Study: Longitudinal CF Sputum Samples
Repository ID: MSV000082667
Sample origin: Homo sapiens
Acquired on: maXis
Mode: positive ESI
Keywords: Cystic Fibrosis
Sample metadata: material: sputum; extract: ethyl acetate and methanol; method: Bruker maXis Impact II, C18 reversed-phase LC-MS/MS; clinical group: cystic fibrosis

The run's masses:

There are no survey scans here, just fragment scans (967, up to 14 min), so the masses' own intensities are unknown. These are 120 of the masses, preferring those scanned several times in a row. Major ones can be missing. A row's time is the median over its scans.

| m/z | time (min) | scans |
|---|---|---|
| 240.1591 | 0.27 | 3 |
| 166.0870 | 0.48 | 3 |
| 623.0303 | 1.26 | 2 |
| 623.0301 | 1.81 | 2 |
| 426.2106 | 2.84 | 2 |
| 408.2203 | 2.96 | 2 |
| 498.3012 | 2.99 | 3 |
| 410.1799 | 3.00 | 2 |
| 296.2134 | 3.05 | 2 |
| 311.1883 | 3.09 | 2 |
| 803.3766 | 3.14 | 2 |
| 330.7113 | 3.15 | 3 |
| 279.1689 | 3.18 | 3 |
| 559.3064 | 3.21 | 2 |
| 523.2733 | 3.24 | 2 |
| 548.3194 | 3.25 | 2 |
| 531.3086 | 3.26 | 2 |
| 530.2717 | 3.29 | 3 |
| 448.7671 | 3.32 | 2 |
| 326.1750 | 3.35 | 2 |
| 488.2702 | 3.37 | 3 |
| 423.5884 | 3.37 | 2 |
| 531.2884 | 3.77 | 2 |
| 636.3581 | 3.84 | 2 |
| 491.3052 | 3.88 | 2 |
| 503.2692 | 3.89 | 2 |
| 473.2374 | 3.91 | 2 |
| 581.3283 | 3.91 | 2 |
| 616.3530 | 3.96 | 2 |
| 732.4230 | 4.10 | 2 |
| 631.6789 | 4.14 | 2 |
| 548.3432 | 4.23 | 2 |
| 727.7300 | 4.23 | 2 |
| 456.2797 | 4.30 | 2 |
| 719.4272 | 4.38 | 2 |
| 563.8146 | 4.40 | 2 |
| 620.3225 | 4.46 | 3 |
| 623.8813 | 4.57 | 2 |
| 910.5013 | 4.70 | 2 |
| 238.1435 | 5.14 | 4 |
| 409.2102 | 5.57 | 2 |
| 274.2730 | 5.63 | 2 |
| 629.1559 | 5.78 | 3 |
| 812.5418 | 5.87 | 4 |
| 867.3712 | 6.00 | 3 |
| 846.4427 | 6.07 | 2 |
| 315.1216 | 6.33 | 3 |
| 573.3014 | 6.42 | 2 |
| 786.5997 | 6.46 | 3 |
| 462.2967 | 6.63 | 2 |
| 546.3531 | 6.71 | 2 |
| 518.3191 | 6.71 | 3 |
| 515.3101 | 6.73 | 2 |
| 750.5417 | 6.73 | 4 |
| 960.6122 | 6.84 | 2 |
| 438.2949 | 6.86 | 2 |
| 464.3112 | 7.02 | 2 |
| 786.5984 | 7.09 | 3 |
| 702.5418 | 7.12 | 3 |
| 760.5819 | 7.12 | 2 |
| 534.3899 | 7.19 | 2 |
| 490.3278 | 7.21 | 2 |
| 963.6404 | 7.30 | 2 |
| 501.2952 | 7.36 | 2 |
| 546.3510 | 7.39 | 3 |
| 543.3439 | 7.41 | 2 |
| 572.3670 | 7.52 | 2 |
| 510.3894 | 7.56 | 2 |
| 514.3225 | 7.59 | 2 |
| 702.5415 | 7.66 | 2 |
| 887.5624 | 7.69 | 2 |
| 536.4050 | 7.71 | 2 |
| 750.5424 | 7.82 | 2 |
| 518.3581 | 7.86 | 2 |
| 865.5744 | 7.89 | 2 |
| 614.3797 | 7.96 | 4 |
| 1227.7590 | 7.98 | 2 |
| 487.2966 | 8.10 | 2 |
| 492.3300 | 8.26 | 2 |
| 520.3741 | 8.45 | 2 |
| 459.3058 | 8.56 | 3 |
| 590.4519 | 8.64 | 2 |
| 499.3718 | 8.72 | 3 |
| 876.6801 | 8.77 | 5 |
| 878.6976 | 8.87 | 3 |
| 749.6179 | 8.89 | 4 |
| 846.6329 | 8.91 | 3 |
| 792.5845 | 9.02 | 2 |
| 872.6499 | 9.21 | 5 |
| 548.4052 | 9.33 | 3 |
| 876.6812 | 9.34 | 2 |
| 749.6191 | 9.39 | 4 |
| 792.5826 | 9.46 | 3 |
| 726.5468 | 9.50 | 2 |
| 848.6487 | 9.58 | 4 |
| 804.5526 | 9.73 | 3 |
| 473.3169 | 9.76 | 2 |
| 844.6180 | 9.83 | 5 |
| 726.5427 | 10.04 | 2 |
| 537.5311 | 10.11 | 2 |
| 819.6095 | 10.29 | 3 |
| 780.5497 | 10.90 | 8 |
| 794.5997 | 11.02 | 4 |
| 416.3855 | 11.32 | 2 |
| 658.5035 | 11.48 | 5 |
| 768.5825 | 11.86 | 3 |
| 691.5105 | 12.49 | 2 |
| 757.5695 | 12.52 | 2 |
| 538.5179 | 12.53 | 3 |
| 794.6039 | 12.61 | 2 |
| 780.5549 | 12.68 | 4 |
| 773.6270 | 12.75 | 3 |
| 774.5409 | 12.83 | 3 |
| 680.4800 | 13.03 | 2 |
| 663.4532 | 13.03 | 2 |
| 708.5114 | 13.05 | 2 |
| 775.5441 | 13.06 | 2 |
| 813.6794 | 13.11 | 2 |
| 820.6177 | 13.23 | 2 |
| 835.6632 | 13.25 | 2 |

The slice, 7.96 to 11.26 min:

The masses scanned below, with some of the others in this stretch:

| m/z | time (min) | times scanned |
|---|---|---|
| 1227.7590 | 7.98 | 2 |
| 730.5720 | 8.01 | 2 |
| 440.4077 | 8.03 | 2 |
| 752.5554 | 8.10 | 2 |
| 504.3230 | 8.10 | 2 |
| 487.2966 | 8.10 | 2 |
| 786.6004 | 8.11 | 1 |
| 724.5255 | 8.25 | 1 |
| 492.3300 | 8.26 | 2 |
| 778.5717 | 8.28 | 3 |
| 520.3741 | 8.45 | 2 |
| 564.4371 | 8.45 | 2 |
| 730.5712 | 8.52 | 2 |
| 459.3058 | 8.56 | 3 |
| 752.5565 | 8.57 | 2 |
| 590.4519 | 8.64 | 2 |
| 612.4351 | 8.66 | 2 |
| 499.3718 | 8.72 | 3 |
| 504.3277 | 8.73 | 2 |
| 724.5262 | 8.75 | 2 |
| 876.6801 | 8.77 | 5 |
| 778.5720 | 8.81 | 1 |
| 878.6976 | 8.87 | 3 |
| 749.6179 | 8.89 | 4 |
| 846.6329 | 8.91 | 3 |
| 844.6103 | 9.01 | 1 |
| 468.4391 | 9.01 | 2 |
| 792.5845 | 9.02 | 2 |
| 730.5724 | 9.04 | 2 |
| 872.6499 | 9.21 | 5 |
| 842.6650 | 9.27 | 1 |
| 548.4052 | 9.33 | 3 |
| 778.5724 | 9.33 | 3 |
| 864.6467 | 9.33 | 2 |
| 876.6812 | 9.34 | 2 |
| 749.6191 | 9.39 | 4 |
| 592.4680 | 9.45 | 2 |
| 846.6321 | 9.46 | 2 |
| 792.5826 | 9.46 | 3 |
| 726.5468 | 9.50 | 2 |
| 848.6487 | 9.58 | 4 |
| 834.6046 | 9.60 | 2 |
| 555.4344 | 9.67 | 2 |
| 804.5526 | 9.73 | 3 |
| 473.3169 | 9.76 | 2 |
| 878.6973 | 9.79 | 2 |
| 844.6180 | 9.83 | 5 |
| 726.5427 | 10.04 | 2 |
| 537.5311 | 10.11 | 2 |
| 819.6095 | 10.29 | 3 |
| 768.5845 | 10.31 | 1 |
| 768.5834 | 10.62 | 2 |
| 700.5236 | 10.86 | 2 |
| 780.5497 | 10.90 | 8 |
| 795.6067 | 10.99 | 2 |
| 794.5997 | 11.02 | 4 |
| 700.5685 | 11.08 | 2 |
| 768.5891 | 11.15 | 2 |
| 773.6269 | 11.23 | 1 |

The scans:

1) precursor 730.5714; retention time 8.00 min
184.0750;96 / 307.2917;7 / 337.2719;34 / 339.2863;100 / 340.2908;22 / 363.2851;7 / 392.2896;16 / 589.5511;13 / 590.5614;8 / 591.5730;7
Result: Composition C41H81NO7P+; not identified further.
Peak formulas, by exact mass: 337.2719: C21H37O3+; 339.2863: C21H39O3+; 392.2896: C20H43NO4P+; 589.5511: C39H73O3+; 590.5614: C35H77NO3P+; 591.5730: C39H75O3+

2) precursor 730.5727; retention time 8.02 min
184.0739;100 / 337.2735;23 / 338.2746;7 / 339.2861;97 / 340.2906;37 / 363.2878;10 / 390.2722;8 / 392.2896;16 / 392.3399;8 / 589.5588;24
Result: Composition C41H81NO7P+; not identified further.
Peak formulas, by exact mass: 337.2735: C21H37O3+; 339.2861: C21H39O3+; 363.2878: C23H39O3+; 392.2896: C20H43NO4P+

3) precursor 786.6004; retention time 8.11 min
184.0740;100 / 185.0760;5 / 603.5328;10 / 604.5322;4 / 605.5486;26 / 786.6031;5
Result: Lipid: PC 36:2 (C44H84NO8P, [M+H]+).
Peak formulas, by exact mass: 603.5328: C39H71O4+; 605.5486: C39H73O4+; 786.6031: precursor

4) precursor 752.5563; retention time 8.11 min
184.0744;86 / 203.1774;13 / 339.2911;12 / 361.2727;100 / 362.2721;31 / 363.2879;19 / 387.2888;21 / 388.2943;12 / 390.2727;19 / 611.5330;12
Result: Composition C43H79NO7P+; not identified further.
Peak formulas, by exact mass: 203.1774: C15H23+; 361.2727: C23H37O3+; 363.2879: C23H39O3+; 387.2888: C25H39O3+; 388.2943: C21H43NO3P+; 390.2727: C20H41NO4P+

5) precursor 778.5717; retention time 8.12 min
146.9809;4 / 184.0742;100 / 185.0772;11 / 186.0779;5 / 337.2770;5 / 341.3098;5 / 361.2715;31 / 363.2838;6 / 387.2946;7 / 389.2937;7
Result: C45H81NO7P+; most likely C45H80NO7P as [M+H]+. No structure assigned.
Peak formulas, by exact mass: 361.2715: C23H37O3+

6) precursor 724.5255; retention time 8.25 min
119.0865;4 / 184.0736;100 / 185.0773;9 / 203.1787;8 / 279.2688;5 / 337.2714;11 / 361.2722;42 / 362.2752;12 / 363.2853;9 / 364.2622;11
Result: Composition C41H75NO7P+; not identified further.
Peak formulas, by exact mass: 119.0865: C9H11+; 203.1787: C15H23+; 279.2688: C19H35O+; 337.2714: C21H37O3+; 361.2722: C23H37O3+

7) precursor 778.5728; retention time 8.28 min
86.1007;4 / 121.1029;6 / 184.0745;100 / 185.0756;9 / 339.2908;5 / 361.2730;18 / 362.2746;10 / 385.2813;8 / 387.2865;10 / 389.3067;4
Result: Composition C45H81NO7P+; not identified further.
Peak formulas, by exact mass: 361.2730: C23H37O3+; 387.2865: C25H39O3+

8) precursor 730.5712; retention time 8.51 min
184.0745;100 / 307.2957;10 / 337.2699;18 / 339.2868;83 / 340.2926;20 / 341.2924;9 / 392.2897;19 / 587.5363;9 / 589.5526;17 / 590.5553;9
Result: Composition C41H81NO7P+; not identified further.
Peak formulas, by exact mass: 339.2868: C21H39O3+; 392.2897: C20H43NO4P+; 587.5363: C39H71O3+; 589.5526: C39H73O3+

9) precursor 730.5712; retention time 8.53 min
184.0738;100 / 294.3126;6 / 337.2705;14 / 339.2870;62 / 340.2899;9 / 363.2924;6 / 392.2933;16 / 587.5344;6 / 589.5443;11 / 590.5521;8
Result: Composition C41H81NO7P+; not identified further. Class: Glycerophospholipids.
Peak formulas, by exact mass: 294.3126: C20H40N+; 337.2705: C21H37O3+; 339.2870: C21H39O3+; 590.5521: C38H72NO3+

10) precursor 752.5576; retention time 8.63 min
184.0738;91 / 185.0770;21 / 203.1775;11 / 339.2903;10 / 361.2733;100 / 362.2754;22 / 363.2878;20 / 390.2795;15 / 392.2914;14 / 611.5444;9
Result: Composition C43H79NO7P+; not identified further.
Peak formulas, by exact mass: 203.1775: C15H23+; 339.2903: C21H39O3+; 361.2733: C23H37O3+; 363.2878: C23H39O3+; 390.2795: C27H36NO+

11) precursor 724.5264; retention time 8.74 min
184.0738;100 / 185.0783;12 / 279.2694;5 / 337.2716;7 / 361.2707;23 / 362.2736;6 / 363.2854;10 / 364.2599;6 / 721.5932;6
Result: Composition C41H75NO7P+; not identified further.
Peak formulas, by exact mass: 279.2694: C19H35O+; 337.2716: C21H37O3+; 361.2707: C23H37O3+

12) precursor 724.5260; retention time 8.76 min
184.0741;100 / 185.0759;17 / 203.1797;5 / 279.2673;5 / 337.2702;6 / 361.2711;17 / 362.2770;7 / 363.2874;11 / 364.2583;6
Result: Composition C41H75NO7P+; not identified further.
Peak formulas, by exact mass: 203.1797: C15H23+; 279.2673: C19H35O+; 337.2702: C21H37O3+; 361.2711: C23H37O3+; 363.2874: C23H39O3+; 364.2583: C18H39NO4P+

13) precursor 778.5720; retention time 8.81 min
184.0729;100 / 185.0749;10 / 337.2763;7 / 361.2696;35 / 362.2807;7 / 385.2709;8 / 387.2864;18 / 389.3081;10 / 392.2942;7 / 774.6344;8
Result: C45H81NO7P+; most likely C45H80NO7P as [M+H]+. No structure assigned.
Peak formulas, by exact mass: 387.2864: C25H39O3+

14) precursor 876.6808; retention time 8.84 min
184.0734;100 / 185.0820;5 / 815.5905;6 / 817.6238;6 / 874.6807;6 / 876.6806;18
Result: Level 3: PC O-44:6 | C52H94NO7P | [M+H]+.

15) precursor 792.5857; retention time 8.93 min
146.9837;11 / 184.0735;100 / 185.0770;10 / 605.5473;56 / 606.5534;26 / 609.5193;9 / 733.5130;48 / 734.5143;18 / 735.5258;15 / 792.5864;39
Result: Formula only (level 4): ion C44H84NNaO7P+; adduct uncertain.
Peak formulas, by exact mass: 146.9837: C4H4O4P+; 733.5130: C41H75NaO7P+ (C3H9N lost); 735.5258: C41H77NaO7P+ (C3H7N lost); 792.5864: precursor

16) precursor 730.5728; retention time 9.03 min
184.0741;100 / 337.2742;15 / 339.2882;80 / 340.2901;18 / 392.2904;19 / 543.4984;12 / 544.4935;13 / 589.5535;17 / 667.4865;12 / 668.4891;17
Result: Composition C41H81NO7P+; not identified further. Class: Glycerophospholipids.
Peak formulas, by exact mass: 337.2742: C21H37O3+; 339.2882: C21H39O3+; 392.2904: C20H43NO4P+; 589.5535: C39H73O3+

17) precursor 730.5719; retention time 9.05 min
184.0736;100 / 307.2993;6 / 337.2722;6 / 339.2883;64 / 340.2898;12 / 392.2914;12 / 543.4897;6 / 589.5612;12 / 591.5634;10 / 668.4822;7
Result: Composition C41H81NO7P+; not identified further.
Peak formulas, by exact mass: 307.2993: C21H39O+; 337.2722: C21H37O3+; 339.2883: C21H39O3+; 543.4897: C33H68O3P+

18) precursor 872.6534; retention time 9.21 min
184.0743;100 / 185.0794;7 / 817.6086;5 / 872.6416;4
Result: Level 3: PC O-44:8 | C52H90NO7P | [M+H]+. Sum composition; the individual chains are not resolved.
Peak formulas, by exact mass: 817.6086: C49H86O7P+ (C3H5N lost)

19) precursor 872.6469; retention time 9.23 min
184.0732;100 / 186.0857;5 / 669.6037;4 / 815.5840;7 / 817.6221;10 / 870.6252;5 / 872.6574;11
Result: Lipid: PC O-44:8 (C52H90NO7P, [M+H]+).

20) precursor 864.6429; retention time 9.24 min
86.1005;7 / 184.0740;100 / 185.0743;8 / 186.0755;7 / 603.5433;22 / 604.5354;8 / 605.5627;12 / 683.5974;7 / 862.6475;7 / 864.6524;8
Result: C50H91NO8P+; most likely C50H90NO8P as [M+H]+. No structure assigned.
Peak formulas, by exact mass: 603.5433: C36H76O4P+; 683.5974: C45H79O4+

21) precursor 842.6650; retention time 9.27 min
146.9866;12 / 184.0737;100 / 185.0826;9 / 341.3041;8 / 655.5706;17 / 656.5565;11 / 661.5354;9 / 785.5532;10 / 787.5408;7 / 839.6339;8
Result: Probably PC 40:2, C48H92NO8P, as [M+H]+. A better scan would help confirm this.
Peak formulas, by exact mass: 341.3041: C21H41O3+

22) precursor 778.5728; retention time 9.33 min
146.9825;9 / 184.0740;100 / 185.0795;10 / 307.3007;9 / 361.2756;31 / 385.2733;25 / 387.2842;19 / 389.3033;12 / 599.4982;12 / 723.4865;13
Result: C45H81NO7P+; most likely C45H80NO7P as [M+H]+. No structure assigned.
Peak formulas, by exact mass: 307.3007: C21H39O+; 389.3033: C25H41O3+

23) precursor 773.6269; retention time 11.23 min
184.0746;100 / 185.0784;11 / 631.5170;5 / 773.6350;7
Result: Tentative composition C44H87NO7P+. What was isolated is the M+1 isotope of that ion.

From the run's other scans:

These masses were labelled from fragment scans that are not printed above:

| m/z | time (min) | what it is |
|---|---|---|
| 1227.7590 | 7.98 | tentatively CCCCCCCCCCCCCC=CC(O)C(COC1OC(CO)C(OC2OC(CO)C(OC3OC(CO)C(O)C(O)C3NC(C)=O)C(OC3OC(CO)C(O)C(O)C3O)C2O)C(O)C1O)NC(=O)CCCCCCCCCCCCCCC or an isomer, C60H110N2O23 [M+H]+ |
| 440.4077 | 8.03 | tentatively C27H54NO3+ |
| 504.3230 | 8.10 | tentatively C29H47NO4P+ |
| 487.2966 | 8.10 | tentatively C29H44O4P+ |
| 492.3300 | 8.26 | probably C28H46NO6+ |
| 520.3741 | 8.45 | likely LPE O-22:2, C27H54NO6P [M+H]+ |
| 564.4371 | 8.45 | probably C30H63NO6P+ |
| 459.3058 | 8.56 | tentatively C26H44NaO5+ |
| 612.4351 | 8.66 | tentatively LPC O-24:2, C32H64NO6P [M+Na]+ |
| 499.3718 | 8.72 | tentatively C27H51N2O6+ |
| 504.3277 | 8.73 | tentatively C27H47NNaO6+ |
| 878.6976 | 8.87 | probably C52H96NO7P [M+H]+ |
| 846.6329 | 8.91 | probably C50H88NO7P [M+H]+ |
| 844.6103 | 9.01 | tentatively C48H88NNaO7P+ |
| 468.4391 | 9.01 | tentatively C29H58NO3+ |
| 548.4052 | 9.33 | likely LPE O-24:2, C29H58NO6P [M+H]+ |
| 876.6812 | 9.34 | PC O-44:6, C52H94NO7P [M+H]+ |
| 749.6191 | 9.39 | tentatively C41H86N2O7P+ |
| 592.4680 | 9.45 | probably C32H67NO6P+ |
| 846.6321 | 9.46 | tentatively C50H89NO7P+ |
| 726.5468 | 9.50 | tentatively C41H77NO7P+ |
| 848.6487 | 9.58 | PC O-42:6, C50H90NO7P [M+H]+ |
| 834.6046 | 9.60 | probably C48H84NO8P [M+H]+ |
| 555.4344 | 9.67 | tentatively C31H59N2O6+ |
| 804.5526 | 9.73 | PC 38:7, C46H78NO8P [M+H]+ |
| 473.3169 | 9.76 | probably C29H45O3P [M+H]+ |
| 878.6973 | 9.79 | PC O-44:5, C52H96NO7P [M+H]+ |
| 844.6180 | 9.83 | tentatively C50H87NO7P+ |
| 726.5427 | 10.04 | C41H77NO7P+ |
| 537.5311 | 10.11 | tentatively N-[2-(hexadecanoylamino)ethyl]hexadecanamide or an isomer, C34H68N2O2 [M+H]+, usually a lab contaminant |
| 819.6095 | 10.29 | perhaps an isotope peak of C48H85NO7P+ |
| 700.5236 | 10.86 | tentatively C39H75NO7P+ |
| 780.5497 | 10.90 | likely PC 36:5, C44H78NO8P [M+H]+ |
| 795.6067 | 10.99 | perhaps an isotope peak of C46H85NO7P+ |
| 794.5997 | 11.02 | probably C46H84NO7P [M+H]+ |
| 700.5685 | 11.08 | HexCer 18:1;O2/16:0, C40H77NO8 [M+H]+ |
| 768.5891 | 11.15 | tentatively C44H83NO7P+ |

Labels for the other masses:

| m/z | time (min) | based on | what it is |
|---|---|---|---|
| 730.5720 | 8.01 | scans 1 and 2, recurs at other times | C41H81NO7P+ (perhaps background, or a peak's tail) |
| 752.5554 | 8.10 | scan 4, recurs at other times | C43H79NO7P+ (perhaps background, or a peak's tail) |
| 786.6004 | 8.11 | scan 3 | PC 36:2, C44H84NO8P [M+H]+ |
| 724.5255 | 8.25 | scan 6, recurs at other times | C41H75NO7P+ (perhaps background, or a peak's tail) |
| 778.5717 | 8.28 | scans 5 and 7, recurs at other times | probably C45H80NO7P [M+H]+ (perhaps background, or a peak's tail) |
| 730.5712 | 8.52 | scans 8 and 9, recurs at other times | C41H81NO7P+ (perhaps background, or a peak's tail) |
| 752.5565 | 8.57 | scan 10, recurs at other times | C43H79NO7P+ (perhaps background, or a peak's tail) |
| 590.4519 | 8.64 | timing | probably [M+H]+ of the molecule that gives 612.4351 (tentatively LPC O-24:2) |
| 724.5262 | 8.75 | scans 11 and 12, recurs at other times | C41H75NO7P+ (perhaps background, or a peak's tail) |
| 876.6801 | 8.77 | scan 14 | PC O-44:6, C52H94NO7P [M+H]+ |
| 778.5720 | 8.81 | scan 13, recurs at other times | probably C45H80NO7P [M+H]+ (perhaps background, or a peak's tail) |
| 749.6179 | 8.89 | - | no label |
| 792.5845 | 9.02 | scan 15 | C44H84NNaO7P+ |
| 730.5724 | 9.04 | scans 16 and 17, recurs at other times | C41H81NO7P+ (perhaps background, or a peak's tail) |
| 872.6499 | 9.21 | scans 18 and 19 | PC O-44:8, C52H90NO7P [M+H]+ |
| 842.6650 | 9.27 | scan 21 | likely PC 40:2, C48H92NO8P [M+H]+ |
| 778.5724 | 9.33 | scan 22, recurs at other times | probably C45H80NO7P [M+H]+ (perhaps background, or a peak's tail) |
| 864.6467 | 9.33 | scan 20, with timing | probably C50H90NO8P [M+H]+, though it may just be [M+Na]+ of the molecule that gives 842.6650 (likely PC 40:2) |
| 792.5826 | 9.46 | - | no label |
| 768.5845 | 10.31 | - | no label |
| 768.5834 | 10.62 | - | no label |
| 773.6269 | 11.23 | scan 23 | perhaps an isotope peak of C44H87NO7P+ |

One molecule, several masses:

- At 8.66 min, 2 masses probably come from one molecule, tentatively LPC O-24:2 (C32H64NO6P): 612.4351 [M+Na]+ and 590.4519 [M+H]+.